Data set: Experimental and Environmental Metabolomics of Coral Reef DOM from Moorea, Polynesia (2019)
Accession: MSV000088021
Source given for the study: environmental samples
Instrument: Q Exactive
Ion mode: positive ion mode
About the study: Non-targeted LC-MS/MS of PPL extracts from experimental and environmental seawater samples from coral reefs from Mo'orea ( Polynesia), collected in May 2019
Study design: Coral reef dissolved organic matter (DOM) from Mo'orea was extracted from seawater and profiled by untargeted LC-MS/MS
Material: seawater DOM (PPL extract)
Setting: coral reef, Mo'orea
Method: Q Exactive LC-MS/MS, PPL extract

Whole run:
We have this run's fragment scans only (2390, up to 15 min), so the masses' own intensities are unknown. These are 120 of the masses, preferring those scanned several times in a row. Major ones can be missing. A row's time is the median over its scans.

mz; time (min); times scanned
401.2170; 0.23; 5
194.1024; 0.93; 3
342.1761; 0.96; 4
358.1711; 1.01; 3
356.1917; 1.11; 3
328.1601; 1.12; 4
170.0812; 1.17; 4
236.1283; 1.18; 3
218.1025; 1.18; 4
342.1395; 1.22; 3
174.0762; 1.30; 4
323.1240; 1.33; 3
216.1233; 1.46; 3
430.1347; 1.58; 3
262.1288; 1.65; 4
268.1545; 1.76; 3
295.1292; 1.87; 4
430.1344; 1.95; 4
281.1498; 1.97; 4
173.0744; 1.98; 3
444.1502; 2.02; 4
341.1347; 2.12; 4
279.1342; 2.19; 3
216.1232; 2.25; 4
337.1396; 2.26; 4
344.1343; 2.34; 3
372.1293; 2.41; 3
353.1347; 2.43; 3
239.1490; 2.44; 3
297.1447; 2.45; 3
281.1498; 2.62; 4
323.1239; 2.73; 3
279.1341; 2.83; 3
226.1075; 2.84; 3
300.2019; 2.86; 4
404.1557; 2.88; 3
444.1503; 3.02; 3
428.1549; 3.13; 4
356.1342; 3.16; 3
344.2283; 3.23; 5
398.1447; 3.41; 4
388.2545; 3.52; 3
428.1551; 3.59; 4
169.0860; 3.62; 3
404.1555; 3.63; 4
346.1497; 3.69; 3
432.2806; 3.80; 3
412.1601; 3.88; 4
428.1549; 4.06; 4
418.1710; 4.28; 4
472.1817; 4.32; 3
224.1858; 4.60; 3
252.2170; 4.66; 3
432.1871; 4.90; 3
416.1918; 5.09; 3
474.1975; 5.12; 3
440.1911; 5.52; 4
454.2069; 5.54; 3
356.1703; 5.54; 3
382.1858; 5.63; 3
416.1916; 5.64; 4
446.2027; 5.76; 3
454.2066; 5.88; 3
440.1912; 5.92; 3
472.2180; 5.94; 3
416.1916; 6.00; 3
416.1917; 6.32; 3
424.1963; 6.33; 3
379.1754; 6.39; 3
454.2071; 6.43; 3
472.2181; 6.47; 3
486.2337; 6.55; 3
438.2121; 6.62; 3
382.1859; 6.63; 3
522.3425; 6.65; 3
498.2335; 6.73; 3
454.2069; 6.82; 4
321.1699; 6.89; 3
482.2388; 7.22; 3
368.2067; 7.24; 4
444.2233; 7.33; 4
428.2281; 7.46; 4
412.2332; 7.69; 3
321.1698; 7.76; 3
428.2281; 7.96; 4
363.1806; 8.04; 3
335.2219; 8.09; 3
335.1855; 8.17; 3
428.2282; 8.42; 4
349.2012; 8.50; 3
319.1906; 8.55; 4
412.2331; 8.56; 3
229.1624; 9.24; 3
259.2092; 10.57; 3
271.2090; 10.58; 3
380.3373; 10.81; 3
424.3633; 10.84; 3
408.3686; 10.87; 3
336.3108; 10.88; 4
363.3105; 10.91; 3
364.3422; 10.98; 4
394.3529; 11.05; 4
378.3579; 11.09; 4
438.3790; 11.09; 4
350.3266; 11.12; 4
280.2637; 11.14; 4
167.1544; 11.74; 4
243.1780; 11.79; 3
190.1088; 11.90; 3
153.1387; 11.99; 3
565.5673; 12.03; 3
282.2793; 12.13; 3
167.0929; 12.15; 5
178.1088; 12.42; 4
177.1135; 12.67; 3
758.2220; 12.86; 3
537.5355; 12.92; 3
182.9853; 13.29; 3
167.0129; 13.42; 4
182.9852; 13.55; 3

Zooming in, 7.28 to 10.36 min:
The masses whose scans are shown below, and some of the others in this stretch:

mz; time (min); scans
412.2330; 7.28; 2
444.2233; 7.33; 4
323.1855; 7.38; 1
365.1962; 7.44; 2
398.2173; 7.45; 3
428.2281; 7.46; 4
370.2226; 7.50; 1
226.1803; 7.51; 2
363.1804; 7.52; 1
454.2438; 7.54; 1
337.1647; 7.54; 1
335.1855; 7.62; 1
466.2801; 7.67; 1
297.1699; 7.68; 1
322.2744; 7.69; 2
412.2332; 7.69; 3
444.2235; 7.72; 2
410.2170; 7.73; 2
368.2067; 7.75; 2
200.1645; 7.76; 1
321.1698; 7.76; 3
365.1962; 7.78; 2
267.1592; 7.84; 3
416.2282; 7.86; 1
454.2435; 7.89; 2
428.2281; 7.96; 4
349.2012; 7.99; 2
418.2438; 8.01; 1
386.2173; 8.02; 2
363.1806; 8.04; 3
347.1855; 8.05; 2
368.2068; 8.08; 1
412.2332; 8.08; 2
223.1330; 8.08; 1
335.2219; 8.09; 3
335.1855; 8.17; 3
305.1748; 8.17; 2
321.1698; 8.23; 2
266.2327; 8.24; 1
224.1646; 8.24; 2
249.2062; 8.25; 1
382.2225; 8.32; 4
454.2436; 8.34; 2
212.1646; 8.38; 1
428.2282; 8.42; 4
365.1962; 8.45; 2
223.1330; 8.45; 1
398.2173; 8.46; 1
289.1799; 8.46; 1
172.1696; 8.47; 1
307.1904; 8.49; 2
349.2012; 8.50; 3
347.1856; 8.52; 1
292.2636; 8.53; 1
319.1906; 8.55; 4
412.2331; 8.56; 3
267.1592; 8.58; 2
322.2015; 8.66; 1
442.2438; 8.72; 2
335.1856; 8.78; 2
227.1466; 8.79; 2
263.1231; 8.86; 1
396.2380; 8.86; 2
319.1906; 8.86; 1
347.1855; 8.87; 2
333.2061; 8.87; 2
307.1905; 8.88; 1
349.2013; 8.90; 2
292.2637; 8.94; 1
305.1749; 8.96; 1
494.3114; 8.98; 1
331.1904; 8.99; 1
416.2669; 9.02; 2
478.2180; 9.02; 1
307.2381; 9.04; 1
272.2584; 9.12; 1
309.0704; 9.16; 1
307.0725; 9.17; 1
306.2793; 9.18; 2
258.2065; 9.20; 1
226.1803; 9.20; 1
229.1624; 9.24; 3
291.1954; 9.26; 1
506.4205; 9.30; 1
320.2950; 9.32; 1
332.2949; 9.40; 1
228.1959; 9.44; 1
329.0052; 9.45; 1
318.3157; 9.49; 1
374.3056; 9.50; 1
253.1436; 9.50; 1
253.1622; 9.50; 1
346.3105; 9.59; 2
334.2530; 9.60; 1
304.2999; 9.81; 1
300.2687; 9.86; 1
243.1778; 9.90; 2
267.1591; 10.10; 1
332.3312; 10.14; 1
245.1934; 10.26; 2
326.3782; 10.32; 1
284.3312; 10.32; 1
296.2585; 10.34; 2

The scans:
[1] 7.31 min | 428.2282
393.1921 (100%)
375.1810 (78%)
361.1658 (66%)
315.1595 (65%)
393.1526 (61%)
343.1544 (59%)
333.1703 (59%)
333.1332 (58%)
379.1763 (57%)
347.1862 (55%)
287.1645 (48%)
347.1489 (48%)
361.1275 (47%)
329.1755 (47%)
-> C21H34NO8+; most likely C21H30O8 as [M+NH4]+. No structure assigned. Estimated probability 0.94.
Peaks: 393.1921 = C21H29O7+ (loss of H2O + NH3); 379.1763 = C20H27O7+; 375.1810 = C21H27O6+ (loss of 2 H2O + NH3); 361.1658 = C20H25O6+; 347.1862 = C20H27O5+; 347.1489 = C19H23O6+; 343.1544 = C20H23O5+; 333.1703 = C19H25O5+; 333.1332 = C18H21O6+; 329.1755 = C20H25O4+; 315.1595 = C19H23O4+; 287.1645 = C18H23O3+

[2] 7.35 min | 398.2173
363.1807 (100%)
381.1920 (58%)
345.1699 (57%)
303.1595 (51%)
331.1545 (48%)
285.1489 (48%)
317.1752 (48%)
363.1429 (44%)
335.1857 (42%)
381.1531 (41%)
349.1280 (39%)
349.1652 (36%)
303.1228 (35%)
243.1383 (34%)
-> C20H32NO7+; most likely C20H28O7 as [M+NH4]+. No structure assigned. Estimated probability 0.97.
Peaks: 381.1920 = C20H29O7+ (loss of NH3); 363.1807 = C20H27O6+ (loss of H2O + NH3); 349.1652 = C19H25O6+; 345.1699 = C20H25O5+ (loss of 2 H2O + NH3); 335.1857 = C19H27O5+ (loss of CH5NO2); 331.1545 = C19H23O5+; 317.1752 = C19H25O4+; 303.1595 = C18H23O4+; 303.1228 = C17H19O5+; 285.1489 = C18H21O3+

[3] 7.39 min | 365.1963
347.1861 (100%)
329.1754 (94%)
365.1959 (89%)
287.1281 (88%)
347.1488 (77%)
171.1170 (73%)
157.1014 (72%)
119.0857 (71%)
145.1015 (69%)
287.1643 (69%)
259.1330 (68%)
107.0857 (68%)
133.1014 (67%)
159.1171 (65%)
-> The ion is C20H29O6+. Estimated probability 0.99.
Peaks: 365.1959 = C20H29O6+ precursor; 347.1861 = C20H27O5+ (loss of H2O); 329.1754 = C20H25O4+ (loss of 2 H2O); 287.1643 = C18H23O3+ (loss of C2H6O3); 287.1281 = C17H19O4+; 259.1330 = C16H19O3+; 171.1170 = C13H15+; 159.1171 = C12H15+; 157.1014 = C12H13+; 145.1015 = C11H13+; 133.1014 = C10H13+; 119.0857 = C9H11+; 107.0857 = C8H11+

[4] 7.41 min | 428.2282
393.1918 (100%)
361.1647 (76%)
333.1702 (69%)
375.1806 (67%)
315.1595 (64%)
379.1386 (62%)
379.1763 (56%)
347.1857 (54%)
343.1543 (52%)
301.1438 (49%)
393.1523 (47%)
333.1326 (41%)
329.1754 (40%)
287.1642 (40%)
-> C21H34NO8+; most likely C21H30O8 as [M+NH4]+. No structure assigned. Estimated probability 0.95.
Peaks: 393.1918 = C21H29O7+ (loss of H2O + NH3); 379.1763 = C20H27O7+; 375.1806 = C21H27O6+ (loss of 2 H2O + NH3); 361.1647 = C20H25O6+; 347.1857 = C20H27O5+; 343.1543 = C20H23O5+; 333.1702 = C19H25O5+; 333.1326 = C18H21O6+; 329.1754 = C20H25O4+; 315.1595 = C19H23O4+; 301.1438 = C18H21O4+; 287.1642 = C18H23O3+

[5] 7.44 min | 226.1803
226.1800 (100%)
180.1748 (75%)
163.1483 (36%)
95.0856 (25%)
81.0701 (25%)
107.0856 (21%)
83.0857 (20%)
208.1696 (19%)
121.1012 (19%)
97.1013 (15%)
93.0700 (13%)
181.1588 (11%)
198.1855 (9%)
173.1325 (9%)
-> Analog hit: Brassylic acid | O=C(O)CCCCCCCCCCCC(=O)O | [M+H-H2O]+ | delta -0.9840 | +HN -O. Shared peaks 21, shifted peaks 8. That gives C13H24NO2+. Reads as O replaced by NH (such as acid to amide). The link is tentative.
Peaks: 226.1800 = C13H24NO2+ precursor; 208.1696 = C13H22NO+ (loss of H2O); 181.1588 = C12H21O+ (loss of CH3NO); 180.1748 = C12H22N+ (loss of CH2O2); 173.1325 = C13H17+ (loss of 2 H2O + NH3); 163.1483 = C12H19+ (loss of CH5NO2); 121.1012 = C9H13+; 107.0856 = C8H11+; 97.1013 = C7H13+; 95.0856 = C7H11+; 93.0700 = C7H9+; 83.0857 = C6H11+; 81.0701 = C6H9+

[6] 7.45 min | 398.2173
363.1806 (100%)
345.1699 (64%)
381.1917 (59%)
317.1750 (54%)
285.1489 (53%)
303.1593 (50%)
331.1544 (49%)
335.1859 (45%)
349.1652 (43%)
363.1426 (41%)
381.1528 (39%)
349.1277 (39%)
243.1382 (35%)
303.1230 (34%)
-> C20H32NO7+; most likely C20H28O7 as [M+NH4]+. No structure assigned. Estimated probability 0.96.
Peaks: 381.1917 = C20H29O7+ (loss of NH3); 363.1806 = C20H27O6+ (loss of H2O + NH3); 349.1652 = C19H25O6+; 345.1699 = C20H25O5+ (loss of 2 H2O + NH3); 335.1859 = C19H27O5+ (loss of CH5NO2); 331.1544 = C19H23O5+; 317.1750 = C19H25O4+; 303.1593 = C18H23O4+; 303.1230 = C17H19O5+; 285.1489 = C18H21O3+

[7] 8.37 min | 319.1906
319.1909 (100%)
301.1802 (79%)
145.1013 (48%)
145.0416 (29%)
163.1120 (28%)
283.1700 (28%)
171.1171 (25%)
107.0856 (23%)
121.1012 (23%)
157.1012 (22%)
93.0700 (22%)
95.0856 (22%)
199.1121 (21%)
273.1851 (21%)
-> The ion is C19H27O4+. Estimated probability 1.00.
Peaks: 319.1909 = C19H27O4+ precursor; 301.1802 = C19H25O3+ (loss of H2O); 283.1700 = C19H23O2+ (loss of 2 H2O); 273.1851 = C18H25O2+ (loss of CH2O2); 199.1121 = C14H15O+; 171.1171 = C13H15+; 163.1120 = C11H15O+; 157.1012 = C12H13+; 145.1013 = C11H13+; 121.1012 = C9H13+; 107.0856 = C8H11+; 95.0856 = C7H11+; 93.0700 = C7H9+

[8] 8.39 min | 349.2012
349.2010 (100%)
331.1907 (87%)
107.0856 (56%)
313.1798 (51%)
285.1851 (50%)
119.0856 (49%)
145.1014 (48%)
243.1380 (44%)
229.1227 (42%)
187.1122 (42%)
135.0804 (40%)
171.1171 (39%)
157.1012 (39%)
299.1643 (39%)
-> The ion is C20H29O5+. Estimated probability 1.00.
Peaks: 349.2010 = C20H29O5+ precursor; 331.1907 = C20H27O4+ (loss of H2O); 313.1798 = C20H25O3+ (loss of 2 H2O); 299.1643 = C19H23O3+; 285.1851 = C19H25O2+ (loss of CH2O2 + H2O); 243.1380 = C16H19O2+; 229.1227 = C15H17O2+; 187.1122 = C13H15O+; 171.1171 = C13H15+; 157.1012 = C12H13+; 145.1014 = C11H13+; 135.0804 = C9H11O+; 119.0856 = C9H11+; 107.0856 = C8H11+

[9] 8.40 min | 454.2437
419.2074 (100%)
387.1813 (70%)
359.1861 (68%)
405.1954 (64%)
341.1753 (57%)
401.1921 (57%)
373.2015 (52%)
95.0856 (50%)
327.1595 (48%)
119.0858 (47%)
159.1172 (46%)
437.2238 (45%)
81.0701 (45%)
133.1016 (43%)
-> C23H36NO8+; most likely C23H32O8 as [M+NH4]+. No structure assigned. Estimated probability 0.97. Likely class: Prenol lipids.
Peaks: 419.2074 = C23H31O7+ (loss of H2O + NH3); 387.1813 = C22H27O6+; 373.2015 = C22H29O5+; 359.1861 = C21H27O5+; 341.1753 = C21H25O4+; 327.1595 = C20H23O4+; 159.1172 = C12H15+; 133.1016 = C10H13+; 119.0858 = C9H11+; 95.0856 = C7H11+; 81.0701 = C6H9+

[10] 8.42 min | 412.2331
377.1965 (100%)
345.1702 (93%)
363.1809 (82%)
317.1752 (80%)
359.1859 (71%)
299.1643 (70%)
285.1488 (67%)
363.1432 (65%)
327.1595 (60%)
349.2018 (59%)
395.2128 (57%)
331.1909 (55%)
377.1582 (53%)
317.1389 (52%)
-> C21H34NO7+; most likely C21H30O7 as [M+NH4]+. No structure assigned. Estimated probability 0.98.
Peaks: 377.1965 = C21H29O6+ (loss of H2O + NH3); 363.1809 = C20H27O6+; 359.1859 = C21H27O5+ (loss of 2 H2O + NH3); 349.2018 = C20H29O5+ (loss of CH5NO2); 345.1702 = C20H25O5+; 331.1909 = C20H27O4+; 327.1595 = C20H23O4+; 317.1752 = C19H25O4+; 317.1389 = C18H21O5+; 299.1643 = C19H23O3+; 285.1488 = C18H21O3+

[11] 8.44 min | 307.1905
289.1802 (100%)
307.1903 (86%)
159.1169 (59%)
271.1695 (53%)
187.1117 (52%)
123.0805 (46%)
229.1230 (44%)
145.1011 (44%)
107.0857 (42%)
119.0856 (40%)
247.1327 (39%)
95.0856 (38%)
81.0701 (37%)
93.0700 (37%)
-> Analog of parthenolide (C=C1C(=O)OC2C1CCC(C)=CCCC1(C)OC21); mass difference +58.0419, +C3H6O. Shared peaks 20, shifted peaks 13. So [M+H]+ of C18H26O4. The link is tentative.
Peaks: 307.1903 = C18H27O4+ precursor; 289.1802 = C18H25O3+ (loss of H2O); 271.1695 = C18H23O2+ (loss of 2 H2O); 247.1327 = C15H19O3+ (loss of C3H8O); 229.1230 = C15H17O2+; 187.1117 = C13H15O+; 159.1169 = C12H15+; 145.1011 = C11H13+; 123.0805 = C8H11O+; 119.0856 = C9H11+; 107.0857 = C8H11+; 95.0856 = C7H11+; 93.0700 = C7H9+; 81.0701 = C6H9+

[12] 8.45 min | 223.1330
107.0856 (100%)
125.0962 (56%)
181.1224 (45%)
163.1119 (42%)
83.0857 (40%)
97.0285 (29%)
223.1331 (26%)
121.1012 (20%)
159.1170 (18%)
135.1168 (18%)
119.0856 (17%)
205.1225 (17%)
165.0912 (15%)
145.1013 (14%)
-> The ion is C13H19O3+. Estimated probability 1.00.
Peaks: 223.1331 = C13H19O3+ precursor; 205.1225 = C13H17O2+ (loss of H2O); 181.1224 = C11H17O2+ (loss of C2H2O); 165.0912 = C10H13O2+ (loss of C3H6O); 163.1119 = C11H15O+ (loss of C2H4O2); 159.1170 = C12H15+ (loss of CH2O2 + H2O); 145.1013 = C11H13+ (loss of C2H6O3); 135.1168 = C10H15+ (loss of C3H4O3); 125.0962 = C8H13O+ (loss of C5H6O2); 121.1012 = C9H13+; 119.0856 = C9H11+; 107.0856 = C8H11+; 97.0285 = C5H5O2+; 83.0857 = C6H11+

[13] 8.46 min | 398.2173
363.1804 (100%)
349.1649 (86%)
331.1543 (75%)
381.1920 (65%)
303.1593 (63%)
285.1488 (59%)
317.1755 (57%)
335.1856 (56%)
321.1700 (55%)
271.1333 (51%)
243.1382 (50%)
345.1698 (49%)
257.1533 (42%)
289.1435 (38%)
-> C20H32NO7+; most likely C20H28O7 as [M+NH4]+. No structure assigned. Estimated probability 0.96.
Peaks: 381.1920 = C20H29O7+ (loss of NH3); 363.1804 = C20H27O6+ (loss of H2O + NH3); 349.1649 = C19H25O6+; 345.1698 = C20H25O5+ (loss of 2 H2O + NH3); 335.1856 = C19H27O5+ (loss of CH5NO2); 331.1543 = C19H23O5+; 321.1700 = C18H25O5+ (loss of C2H7NO2); 317.1755 = C19H25O4+; 303.1593 = C18H23O4+; 289.1435 = C17H21O4+; 285.1488 = C18H21O3+; 271.1333 = C17H19O3+; 257.1533 = C17H21O2+

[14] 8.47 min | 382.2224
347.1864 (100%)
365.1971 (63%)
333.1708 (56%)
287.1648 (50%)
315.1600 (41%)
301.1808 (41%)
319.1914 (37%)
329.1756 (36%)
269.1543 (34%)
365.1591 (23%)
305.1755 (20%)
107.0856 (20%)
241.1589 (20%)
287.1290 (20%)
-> C20H32NO6+; most likely C20H28O6 as [M+NH4]+. No structure assigned. Estimated probability 1.00.
Peaks: 365.1971 = C20H29O6+ (loss of NH3); 347.1864 = C20H27O5+ (loss of H2O + NH3); 333.1708 = C19H25O5+; 329.1756 = C20H25O4+ (loss of 2 H2O + NH3); 319.1914 = C19H27O4+ (loss of CH5NO2); 315.1600 = C19H23O4+; 305.1755 = C18H25O4+ (loss of C2H7NO2); 301.1808 = C19H25O3+; 287.1648 = C18H23O3+; 287.1290 = C17H19O4+; 269.1543 = C18H21O2+; 241.1589 = C17H21O+; 107.0856 = C8H11+

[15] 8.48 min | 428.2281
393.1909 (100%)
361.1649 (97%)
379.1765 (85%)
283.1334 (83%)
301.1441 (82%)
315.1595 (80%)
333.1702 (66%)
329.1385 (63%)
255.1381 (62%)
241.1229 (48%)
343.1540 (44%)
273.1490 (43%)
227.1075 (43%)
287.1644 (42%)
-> C21H34NO8+; most likely C21H30O8 as [M+NH4]+. No structure assigned. Estimated probability 0.96.
Peaks: 393.1909 = C21H29O7+ (loss of H2O + NH3); 379.1765 = C20H27O7+; 361.1649 = C20H25O6+; 343.1540 = C20H23O5+; 333.1702 = C19H25O5+; 329.1385 = C19H21O5+; 315.1595 = C19H23O4+; 301.1441 = C18H21O4+; 287.1644 = C18H23O3+; 283.1334 = C18H19O3+; 227.1075 = C15H15O2+

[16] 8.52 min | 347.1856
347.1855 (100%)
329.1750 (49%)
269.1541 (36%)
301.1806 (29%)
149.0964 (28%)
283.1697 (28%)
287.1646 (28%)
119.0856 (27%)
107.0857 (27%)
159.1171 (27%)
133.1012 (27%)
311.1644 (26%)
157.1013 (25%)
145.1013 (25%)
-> The ion is C20H27O5+. Estimated probability 1.00.
Peaks: 347.1855 = C20H27O5+ precursor; 329.1750 = C20H25O4+ (loss of H2O); 311.1644 = C20H23O3+ (loss of 2 H2O); 301.1806 = C19H25O3+ (loss of CH2O2); 287.1646 = C18H23O3+ (loss of C2H4O2); 283.1697 = C19H23O2+ (loss of CH2O2 + H2O); 269.1541 = C18H21O2+ (loss of C2H6O3); 159.1171 = C12H15+; 157.1013 = C12H13+; 149.0964 = C10H13O+; 145.1013 = C11H13+; 133.1012 = C10H13+; 119.0856 = C9H11+; 107.0857 = C8H11+

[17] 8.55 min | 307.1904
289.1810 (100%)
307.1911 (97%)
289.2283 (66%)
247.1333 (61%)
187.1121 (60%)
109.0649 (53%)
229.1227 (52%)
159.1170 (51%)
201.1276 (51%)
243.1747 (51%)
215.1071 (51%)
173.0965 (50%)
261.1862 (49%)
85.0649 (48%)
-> The ion is C18H27O4+. Estimated probability 1.00.
Peaks: 307.1911 = C18H27O4+ precursor; 289.1810 = C18H25O3+ (loss of H2O); 247.1333 = C15H19O3+ (loss of C3H8O); 243.1747 = C17H23O+ (loss of CH2O2 + H2O); 229.1227 = C15H17O2+; 201.1276 = C14H17O+; 187.1121 = C13H15O+; 173.0965 = C12H13O+; 159.1170 = C12H15+; 109.0649 = C7H9O+; 85.0649 = C5H9O+

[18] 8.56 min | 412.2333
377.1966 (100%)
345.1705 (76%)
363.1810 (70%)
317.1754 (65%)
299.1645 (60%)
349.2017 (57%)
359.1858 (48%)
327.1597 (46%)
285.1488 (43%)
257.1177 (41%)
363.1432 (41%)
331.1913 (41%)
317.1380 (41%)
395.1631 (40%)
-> C21H34NO7+; most likely C21H30O7 as [M+NH4]+. No structure assigned. Estimated probability 0.98.
Peaks: 377.1966 = C21H29O6+ (loss of H2O + NH3); 363.1810 = C20H27O6+; 359.1858 = C21H27O5+ (loss of 2 H2O + NH3); 349.2017 = C20H29O5+ (loss of CH5NO2); 345.1705 = C20H25O5+; 331.1913 = C20H27O4+; 327.1597 = C20H23O4+; 317.1754 = C19H25O4+; 317.1380 = C18H21O5+; 299.1645 = C19H23O3+; 285.1488 = C18H21O3+

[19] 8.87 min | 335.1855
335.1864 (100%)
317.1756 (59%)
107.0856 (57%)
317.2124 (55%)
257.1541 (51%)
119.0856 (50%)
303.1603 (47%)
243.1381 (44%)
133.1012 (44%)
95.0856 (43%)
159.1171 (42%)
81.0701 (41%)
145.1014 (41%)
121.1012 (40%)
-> The ion is C19H27O5+. Estimated probability 1.00.
Peaks: 335.1864 = C19H27O5+ precursor; 317.1756 = C19H25O4+ (loss of H2O); 303.1603 = C18H23O4+ (loss of CH4O); 257.1541 = C17H21O2+ (loss of C2H6O3); 243.1381 = C16H19O2+ (loss of C3H8O3); 159.1171 = C12H15+; 145.1014 = C11H13+; 133.1012 = C10H13+; 121.1012 = C9H13+; 119.0856 = C9H11+; 107.0856 = C8H11+; 95.0856 = C7H11+; 81.0701 = C6H9+

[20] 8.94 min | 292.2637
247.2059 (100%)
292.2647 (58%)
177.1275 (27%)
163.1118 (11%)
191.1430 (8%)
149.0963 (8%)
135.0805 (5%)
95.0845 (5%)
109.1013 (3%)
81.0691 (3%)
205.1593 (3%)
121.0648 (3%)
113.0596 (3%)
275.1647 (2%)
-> The ion is C19H34NO+. Estimated probability 1.00. Likely class: Benzene and substituted derivatives.
Peaks: 292.2647 = C19H34NO+ precursor; 247.2059 = C17H27O+ (loss of C2H7N); 191.1430 = C13H19O+; 177.1275 = C12H17O+; 163.1118 = C11H15O+; 149.0963 = C10H13O+; 135.0805 = C9H11O+

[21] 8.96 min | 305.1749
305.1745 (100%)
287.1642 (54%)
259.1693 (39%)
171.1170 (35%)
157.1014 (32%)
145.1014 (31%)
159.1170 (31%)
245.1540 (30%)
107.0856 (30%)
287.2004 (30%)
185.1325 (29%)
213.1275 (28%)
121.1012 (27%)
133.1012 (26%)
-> The ion is C18H25O4+. Estimated probability 1.00.
Peaks: 305.1745 = C18H25O4+ precursor; 287.1642 = C18H23O3+ (loss of H2O); 259.1693 = C17H23O2+ (loss of CH2O2); 245.1540 = C16H21O2+ (loss of C2H4O2); 213.1275 = C15H17O+ (loss of C3H8O3); 185.1325 = C14H17+; 171.1170 = C13H15+; 159.1170 = C12H15+; 157.1014 = C12H13+; 145.1014 = C11H13+; 133.1012 = C10H13+; 121.1012 = C9H13+; 107.0856 = C8H11+

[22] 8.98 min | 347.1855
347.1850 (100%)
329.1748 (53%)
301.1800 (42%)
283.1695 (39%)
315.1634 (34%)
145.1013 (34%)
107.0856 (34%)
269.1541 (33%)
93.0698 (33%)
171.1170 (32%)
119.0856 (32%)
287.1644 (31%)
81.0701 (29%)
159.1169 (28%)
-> The ion is C20H27O5+. Estimated probability 1.00.
Peaks: 347.1850 = C20H27O5+ precursor; 329.1748 = C20H25O4+ (loss of H2O); 301.1800 = C19H25O3+ (loss of CH2O2); 287.1644 = C18H23O3+ (loss of C2H4O2); 283.1695 = C19H23O2+ (loss of CH2O2 + H2O); 269.1541 = C18H21O2+ (loss of C2H6O3); 171.1170 = C13H15+; 159.1169 = C12H15+; 145.1013 = C11H13+; 119.0856 = C9H11+; 107.0856 = C8H11+; 93.0698 = C7H9+; 81.0701 = C6H9+

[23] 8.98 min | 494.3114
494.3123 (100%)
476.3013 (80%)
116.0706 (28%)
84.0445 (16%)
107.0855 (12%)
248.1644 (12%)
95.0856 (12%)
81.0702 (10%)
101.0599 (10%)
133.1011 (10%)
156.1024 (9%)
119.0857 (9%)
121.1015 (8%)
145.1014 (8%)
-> The ion is C27H44NO7+. Estimated probability 1.00.
Peaks: 494.3123 = C27H44NO7+ precursor; 476.3013 = C27H42NO6+ (loss of H2O); 248.1644 = C15H22NO2+; 156.1024 = C8H14NO2+; 145.1014 = C11H13+; 133.1011 = C10H13+; 121.1015 = C9H13+; 119.0857 = C9H11+; 116.0706 = C5H10NO2+; 107.0855 = C8H11+; 101.0599 = C5H9O2+; 95.0856 = C7H11+; 84.0445 = C4H6NO+; 81.0702 = C6H9+

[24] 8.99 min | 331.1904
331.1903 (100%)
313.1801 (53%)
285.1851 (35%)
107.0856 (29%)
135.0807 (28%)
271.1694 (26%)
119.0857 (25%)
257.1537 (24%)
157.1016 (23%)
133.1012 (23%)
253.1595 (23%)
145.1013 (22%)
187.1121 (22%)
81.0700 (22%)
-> The ion is C20H27O4+. Estimated probability 1.00.
Peaks: 331.1903 = C20H27O4+ precursor; 313.1801 = C20H25O3+ (loss of H2O); 285.1851 = C19H25O2+ (loss of CH2O2); 271.1694 = C18H23O2+ (loss of C2H4O2); 257.1537 = C17H21O2+ (loss of C3H6O2); 253.1595 = C18H21O+ (loss of C2H6O3); 187.1121 = C13H15O+; 157.1016 = C12H13+; 145.1013 = C11H13+; 135.0807 = C9H11O+; 133.1012 = C10H13+; 119.0857 = C9H11+; 107.0856 = C8H11+; 81.0700 = C6H9+

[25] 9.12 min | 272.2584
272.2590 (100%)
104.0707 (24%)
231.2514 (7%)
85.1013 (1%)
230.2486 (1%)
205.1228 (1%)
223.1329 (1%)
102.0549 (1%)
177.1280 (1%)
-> The ion is C16H34NO2+. Estimated probability 1.00.
Peaks: 272.2590 = C16H34NO2+ precursor; 230.2486 = C14H32NO+ (loss of C2H2O); 104.0707 = C4H10NO2+; 85.1013 = C6H13+
Candidates for C16H33NO2 [M+H]+, with the chance of each: 2-(Dodecyldimethylammonio)acetate, CCCCCCCCCCCC[N+](C)(C)CC(=O)[O-]: 0.40; not listed: 0.60

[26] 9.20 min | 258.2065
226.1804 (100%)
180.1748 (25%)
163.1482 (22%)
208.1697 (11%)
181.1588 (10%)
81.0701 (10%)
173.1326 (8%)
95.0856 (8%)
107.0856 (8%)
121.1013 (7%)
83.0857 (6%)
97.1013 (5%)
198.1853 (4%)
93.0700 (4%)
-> The ion is C14H28NO3+. Estimated probability 1.00. Likely class: Fatty Acyls.
Peaks: 226.1804 = C13H24NO2+ (loss of CH4O); 208.1697 = C13H22NO+; 198.1853 = C12H24NO+ (loss of C2H4O2); 181.1588 = C12H21O+ (loss of C2H7NO2); 180.1748 = C12H22N+ (loss of C2H6O3); 173.1326 = C13H17+; 163.1482 = C12H19+; 121.1013 = C9H13+; 107.0856 = C8H11+; 97.1013 = C7H13+; 95.0856 = C7H11+; 83.0857 = C6H11+; 81.0701 = C6H9+

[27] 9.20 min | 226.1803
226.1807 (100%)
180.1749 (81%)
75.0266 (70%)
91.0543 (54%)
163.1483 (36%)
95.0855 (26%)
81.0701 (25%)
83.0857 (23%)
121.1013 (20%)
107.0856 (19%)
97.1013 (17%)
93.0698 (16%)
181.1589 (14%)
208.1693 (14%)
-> The ion is C13H24NO2+. Estimated probability 1.00.
Peaks: 226.1807 = C13H24NO2+ precursor; 208.1693 = C13H22NO+ (loss of H2O); 181.1589 = C12H21O+ (loss of CH3NO); 180.1749 = C12H22N+ (loss of CH2O2); 163.1483 = C12H19+ (loss of CH5NO2); 121.1013 = C9H13+; 107.0856 = C8H11+; 97.1013 = C7H13+; 95.0855 = C7H11+; 93.0698 = C7H9+; 91.0543 = C7H7+; 83.0857 = C6H11+; 81.0701 = C6H9+
Candidates, with the chance of each: 13-amino-13-oxotridecanoic acid, NC(=O)CCCCCCCCCCCC(=O)O as [M+H-H2O]+ (in silico): 0.07; 12-cyanododecanoic acid, N#CCCCCCCCCCCCC(=O)O as [M+H]+: 0.04; not listed: 0.89

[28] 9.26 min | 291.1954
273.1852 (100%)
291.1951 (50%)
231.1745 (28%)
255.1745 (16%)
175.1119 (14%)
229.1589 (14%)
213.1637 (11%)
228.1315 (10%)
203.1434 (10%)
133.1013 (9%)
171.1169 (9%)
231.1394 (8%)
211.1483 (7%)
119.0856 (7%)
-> C18H27O3+; most likely C18H26O3 as [M+H]+. No structure assigned. Estimated probability 0.96.
Peaks: 291.1951 = C18H27O3+ precursor; 273.1852 = C18H25O2+ (loss of H2O); 255.1745 = C18H23O+ (loss of 2 H2O); 231.1745 = C16H23O+ (loss of C2H4O2); 229.1589 = C16H21O+ (loss of C2H6O2); 213.1637 = C16H21+ (loss of C2H6O3); 211.1483 = C16H19+; 203.1434 = C14H19O+ (loss of C4H8O2); 175.1119 = C12H15O+; 171.1169 = C13H15+; 133.1013 = C10H13+; 119.0856 = C9H11+

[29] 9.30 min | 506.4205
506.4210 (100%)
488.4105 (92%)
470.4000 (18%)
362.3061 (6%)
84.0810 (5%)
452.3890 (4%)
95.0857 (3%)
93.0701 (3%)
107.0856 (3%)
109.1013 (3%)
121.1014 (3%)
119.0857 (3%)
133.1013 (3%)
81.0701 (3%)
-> The ion is C31H56NO4+. Estimated probability 0.90.
Peaks: 506.4210 = C31H56NO4+ precursor; 488.4105 = C31H54NO3+ (loss of H2O); 470.4000 = C31H52NO2+ (loss of 2 H2O); 452.3890 = C31H50NO+ (loss of 3 H2O); 362.3061 = C23H40NO2+; 84.0810 = C5H10N+

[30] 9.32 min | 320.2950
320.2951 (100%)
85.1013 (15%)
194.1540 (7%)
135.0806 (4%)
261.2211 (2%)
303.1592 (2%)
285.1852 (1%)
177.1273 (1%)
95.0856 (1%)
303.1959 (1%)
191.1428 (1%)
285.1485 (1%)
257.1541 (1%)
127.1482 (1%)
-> The ion is C21H38NO+. Estimated probability 0.98. Likely class: Benzene and substituted derivatives.
Peaks: 320.2951 = C21H38NO+ precursor; 261.2211 = C18H29O+ (loss of C3H9N); 194.1540 = C12H20NO+; 191.1428 = C13H19O+; 177.1273 = C12H17O+; 135.0806 = C9H11O+; 127.1482 = C9H19+; 95.0856 = C7H11+; 85.1013 = C6H13+

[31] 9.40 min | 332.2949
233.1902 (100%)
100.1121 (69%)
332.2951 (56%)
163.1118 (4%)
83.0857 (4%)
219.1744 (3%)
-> C22H38NO+; most likely C22H37NO as [M+H]+. No structure assigned. Estimated probability 0.88.
Peaks: 332.2951 = C22H38NO+ precursor; 233.1902 = C16H25O+ (loss of C6H13N); 163.1118 = C11H15O+; 100.1121 = C6H14N+; 83.0857 = C6H11+

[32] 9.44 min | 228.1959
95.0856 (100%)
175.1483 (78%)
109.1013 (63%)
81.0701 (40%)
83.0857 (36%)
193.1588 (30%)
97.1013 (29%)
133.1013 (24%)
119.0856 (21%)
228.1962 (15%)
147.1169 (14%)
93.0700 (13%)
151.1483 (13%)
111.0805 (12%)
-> The ion is C13H26NO2+. Estimated probability 1.00. Likely class: Fatty Acyls.
Peaks: 228.1962 = C13H26NO2+ precursor; 193.1588 = C13H21O+ (loss of H2O + NH3); 175.1483 = C13H19+ (loss of 2 H2O + NH3); 151.1483 = C11H19+ (loss of C2H7NO2); 147.1169 = C11H15+; 133.1013 = C10H13+; 119.0856 = C9H11+; 111.0805 = C7H11O+; 109.1013 = C8H13+; 97.1013 = C7H13+; 95.0856 = C7H11+; 93.0700 = C7H9+; 83.0857 = C6H11+; 81.0701 = C6H9+

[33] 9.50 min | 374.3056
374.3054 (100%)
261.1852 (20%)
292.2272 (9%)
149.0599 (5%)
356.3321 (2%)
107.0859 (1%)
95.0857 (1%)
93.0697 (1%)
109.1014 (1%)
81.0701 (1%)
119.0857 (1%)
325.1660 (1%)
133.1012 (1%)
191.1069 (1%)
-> The ion is C24H40NO2+. Estimated probability 0.97.
Peaks: 374.3054 = C24H40NO2+ precursor; 292.2272 = C18H30NO2+ (loss of C6H10); 261.1852 = C17H25O2+; 191.1069 = C12H15O2+; 149.0599 = C9H9O2+; 133.1012 = C10H13+; 119.0857 = C9H11+; 109.1014 = C8H13+; 107.0859 = C8H11+; 95.0857 = C7H11+; 93.0697 = C7H9+; 81.0701 = C6H9+

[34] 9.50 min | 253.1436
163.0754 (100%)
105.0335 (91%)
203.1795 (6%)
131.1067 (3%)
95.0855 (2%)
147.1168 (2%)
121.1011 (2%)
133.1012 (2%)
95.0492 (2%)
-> C14H21O4+; most likely C14H20O4 as [M+H]+. No structure assigned. Estimated probability 1.00.
Peaks: 163.0754 = C10H11O2+ (loss of C4H10O2); 105.0335 = C7H5O+
Candidates for C14H20O4 [M+H]+, with the chance of each: 1-(1-methoxypropan-2-yloxy)propan-2-yl benzoate, COCC(C)OCC(C)OC(=O)c1ccccc1: 0.09; 3-(3-methoxypropoxy)propyl benzoate, COCCCOCCCOC(=O)c1ccccc1: 0.07; 2-(2-methoxypropoxy)propyl benzoate, COC(C)COC(C)COC(=O)c1ccccc1: 0.05; not listed: 0.79

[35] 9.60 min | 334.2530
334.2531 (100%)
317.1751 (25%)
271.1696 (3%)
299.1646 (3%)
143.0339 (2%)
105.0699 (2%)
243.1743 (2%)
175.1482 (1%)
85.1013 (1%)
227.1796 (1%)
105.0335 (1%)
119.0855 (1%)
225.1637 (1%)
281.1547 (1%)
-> By mass alone: 105.0699 C8H9+, 85.1013 C6H13+.

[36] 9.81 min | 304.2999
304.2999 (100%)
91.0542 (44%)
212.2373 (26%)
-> [M]+ of C21H38N: Benzododecinium, CCCCCCCCCCCC[N+](C)(C)Cc1ccccc1, or an isomer much like it. Estimated probability 0.97. Likely class: Benzene and substituted derivatives.
Peaks: 304.2999 = C21H38N+ precursor; 212.2373 = C14H30N+ (loss of C7H8); 91.0542 = C7H7+

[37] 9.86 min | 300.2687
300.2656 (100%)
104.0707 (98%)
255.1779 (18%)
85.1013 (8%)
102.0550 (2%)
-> By mass alone: 85.1013 C6H13+.

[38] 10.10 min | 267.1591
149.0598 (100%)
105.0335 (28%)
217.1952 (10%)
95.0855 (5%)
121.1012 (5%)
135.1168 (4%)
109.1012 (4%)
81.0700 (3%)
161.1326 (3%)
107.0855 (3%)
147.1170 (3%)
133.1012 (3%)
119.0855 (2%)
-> Tentatively 2-(2-butoxyethoxy)ethyl benzoate, CCCCOCCOCCOC(=O)c1ccccc1 (C15H22O4, [M+H]+). Estimated probability 0.68. Likely class: Benzene and substituted derivatives.
Peaks: 149.0598 = C9H9O2+; 135.1168 = C10H15+; 121.1012 = C9H13+; 105.0335 = C7H5O+; 95.0855 = C7H11+
Candidates for C15H22O4 [M+H]+, with the chance of each: 2-(2-butoxyethoxy)ethyl benzoate, CCCCOCCOCCOC(=O)c1ccccc1: 0.68; not listed: 0.32

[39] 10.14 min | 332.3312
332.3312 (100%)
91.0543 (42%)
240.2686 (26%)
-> [M]+ of C23H42N: Benzyl-dimethyl-tetradecylammonium, CCCCCCCCCCCCCC[N+](C)(C)Cc1ccccc1, or an isomer much like it. Estimated probability 0.97. Likely class: Benzene and substituted derivatives.
Peaks: 332.3312 = C23H42N+ precursor; 240.2686 = C16H34N+ (loss of C7H8); 91.0543 = C7H7+

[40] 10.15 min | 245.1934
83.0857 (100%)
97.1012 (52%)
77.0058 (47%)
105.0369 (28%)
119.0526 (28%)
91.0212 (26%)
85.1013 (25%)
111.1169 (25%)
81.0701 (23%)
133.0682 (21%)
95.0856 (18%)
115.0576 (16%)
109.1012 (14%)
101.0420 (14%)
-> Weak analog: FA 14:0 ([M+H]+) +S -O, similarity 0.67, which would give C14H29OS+. Formula candidates: C14H29OS+, score 0.67. The first would be C14H28OS as [M+H]+. If C14H29OS+: assigned product ions: 133.0682 C6H13OS+, 119.0526 C5H11OS+, 115.0576 C6H11S+, 111.1169 C8H15+, 109.1012 C8H13+, 105.0369 C4H9OS+, 101.0420 C5H9S+, 97.1012 C7H13+, 95.0856 C7H11+, 91.0212 C3H7OS+, 85.1013 C6H13+, 83.0857 C6H11+, 81.0701 C6H9+, 77.0058 C2H5OS+.

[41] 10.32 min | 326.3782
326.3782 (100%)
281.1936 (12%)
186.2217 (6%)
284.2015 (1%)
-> Ion formula probably C22H48N+.

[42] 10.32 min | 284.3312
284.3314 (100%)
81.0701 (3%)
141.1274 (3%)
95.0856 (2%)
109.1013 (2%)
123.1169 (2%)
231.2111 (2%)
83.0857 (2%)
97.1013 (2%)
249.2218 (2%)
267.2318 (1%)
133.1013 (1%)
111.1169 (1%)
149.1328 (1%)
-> Ion formula probably C19H42N+. A better scan would help confirm this.

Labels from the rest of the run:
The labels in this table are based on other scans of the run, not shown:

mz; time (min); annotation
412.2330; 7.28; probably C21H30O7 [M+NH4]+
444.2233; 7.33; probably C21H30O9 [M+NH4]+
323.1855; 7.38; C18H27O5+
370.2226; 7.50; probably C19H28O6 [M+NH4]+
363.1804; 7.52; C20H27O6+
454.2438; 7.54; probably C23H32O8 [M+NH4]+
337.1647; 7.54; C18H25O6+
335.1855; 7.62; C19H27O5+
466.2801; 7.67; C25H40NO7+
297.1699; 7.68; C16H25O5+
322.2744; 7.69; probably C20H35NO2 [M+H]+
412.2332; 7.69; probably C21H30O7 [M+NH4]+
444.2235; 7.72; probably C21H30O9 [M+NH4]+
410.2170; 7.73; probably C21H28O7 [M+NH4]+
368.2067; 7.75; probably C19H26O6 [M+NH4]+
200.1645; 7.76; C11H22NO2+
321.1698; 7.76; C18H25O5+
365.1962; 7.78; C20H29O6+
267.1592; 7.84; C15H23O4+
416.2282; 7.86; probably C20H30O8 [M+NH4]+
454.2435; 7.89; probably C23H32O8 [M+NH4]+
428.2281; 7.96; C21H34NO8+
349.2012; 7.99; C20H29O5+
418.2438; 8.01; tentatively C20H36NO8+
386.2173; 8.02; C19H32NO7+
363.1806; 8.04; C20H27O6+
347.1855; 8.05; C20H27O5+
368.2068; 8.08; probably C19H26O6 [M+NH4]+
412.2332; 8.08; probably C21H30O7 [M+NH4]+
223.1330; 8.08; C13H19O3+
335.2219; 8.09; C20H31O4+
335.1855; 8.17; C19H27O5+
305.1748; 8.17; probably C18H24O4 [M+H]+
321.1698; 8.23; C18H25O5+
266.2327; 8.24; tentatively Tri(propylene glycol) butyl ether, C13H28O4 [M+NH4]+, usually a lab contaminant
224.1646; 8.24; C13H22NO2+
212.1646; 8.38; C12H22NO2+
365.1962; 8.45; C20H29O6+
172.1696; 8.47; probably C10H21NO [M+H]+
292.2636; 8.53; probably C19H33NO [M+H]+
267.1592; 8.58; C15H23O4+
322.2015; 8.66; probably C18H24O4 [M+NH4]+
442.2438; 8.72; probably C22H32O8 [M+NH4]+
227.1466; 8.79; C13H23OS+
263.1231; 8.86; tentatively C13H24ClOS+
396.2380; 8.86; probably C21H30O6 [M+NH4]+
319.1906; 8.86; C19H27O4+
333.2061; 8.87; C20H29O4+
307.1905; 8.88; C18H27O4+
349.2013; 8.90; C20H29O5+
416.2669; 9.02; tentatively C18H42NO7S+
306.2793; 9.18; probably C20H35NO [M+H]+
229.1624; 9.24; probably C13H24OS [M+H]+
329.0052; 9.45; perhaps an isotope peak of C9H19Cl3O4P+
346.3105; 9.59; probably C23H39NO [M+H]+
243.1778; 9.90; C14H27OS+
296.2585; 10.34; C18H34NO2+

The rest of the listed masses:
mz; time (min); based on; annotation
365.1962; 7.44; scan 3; C20H29O6+
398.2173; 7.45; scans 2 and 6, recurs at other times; probably C20H28O7 [M+NH4]+ (perhaps background, or a peak's tail)
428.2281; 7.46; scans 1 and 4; probably C21H30O8 [M+NH4]+
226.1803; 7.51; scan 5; C13H24NO2+
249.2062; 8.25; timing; probably [M+H]+ of the molecule that gives 266.2327 (tentatively Tri(propylene glycol) butyl ether), usually a lab contaminant
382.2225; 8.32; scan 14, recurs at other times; probably C20H28O6 [M+NH4]+ (perhaps background, or a peak's tail)
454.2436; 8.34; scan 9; probably C23H32O8 [M+NH4]+
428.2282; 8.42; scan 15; probably C21H30O8 [M+NH4]+
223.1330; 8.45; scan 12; C13H19O3+
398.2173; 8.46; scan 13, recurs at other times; probably C20H28O7 [M+NH4]+ (perhaps background, or a peak's tail)
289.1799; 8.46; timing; probably [M+H-H2O]+ of the molecule that gives 307.1904 (C18H26O4)
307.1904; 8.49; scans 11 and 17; probably C18H26O4 [M+H]+
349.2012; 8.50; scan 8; C20H29O5+
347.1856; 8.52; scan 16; C20H27O5+
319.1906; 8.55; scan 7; C19H27O4+
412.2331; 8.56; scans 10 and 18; probably C21H30O7 [M+NH4]+
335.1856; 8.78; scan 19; C19H27O5+
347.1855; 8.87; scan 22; C20H27O5+
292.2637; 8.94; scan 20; C19H34NO+
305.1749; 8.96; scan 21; C18H25O4+
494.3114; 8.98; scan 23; C27H44NO7+
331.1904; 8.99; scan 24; C20H27O4+
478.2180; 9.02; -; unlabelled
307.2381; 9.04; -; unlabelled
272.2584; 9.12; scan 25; C16H34NO2+
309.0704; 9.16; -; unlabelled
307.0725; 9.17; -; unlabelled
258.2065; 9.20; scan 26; C14H28NO3+
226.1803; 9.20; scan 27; C13H24NO2+
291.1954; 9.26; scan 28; probably C18H26O3 [M+H]+
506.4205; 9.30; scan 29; C31H56NO4+
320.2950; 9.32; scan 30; C21H38NO+
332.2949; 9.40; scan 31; probably C22H37NO [M+H]+
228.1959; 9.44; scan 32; C13H26NO2+
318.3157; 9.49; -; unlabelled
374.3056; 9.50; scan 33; C24H40NO2+
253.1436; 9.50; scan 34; probably C14H20O4 [M+H]+
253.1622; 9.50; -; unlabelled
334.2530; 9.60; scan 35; unlabelled
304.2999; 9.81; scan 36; Benzododecinium or an isomer, C21H38N [M]+, usually a lab contaminant
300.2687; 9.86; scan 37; unlabelled
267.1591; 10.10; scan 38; tentatively 2-(2-butoxyethoxy)ethyl benzoate, C15H22O4 [M+H]+, usually a lab contaminant
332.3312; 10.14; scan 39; Benzyl-dimethyl-tetradecylammonium or an isomer, C23H42N [M]+, usually a lab contaminant
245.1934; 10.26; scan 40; unlabelled
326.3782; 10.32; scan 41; tentatively C22H48N+
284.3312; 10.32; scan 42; tentatively C19H42N+

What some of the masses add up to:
- At 8.24 min, 2 masses probably come from one molecule, tentatively Tri(propylene glycol) butyl ether (C13H28O4), usually a lab contaminant: 266.2327 [M+NH4]+ and 249.2062 [M+H]+.
- At 8.49 min, 2 masses probably come from one molecule, C18H26O4: 307.1904 [M+H]+ and 289.1799 [M+H-H2O]+.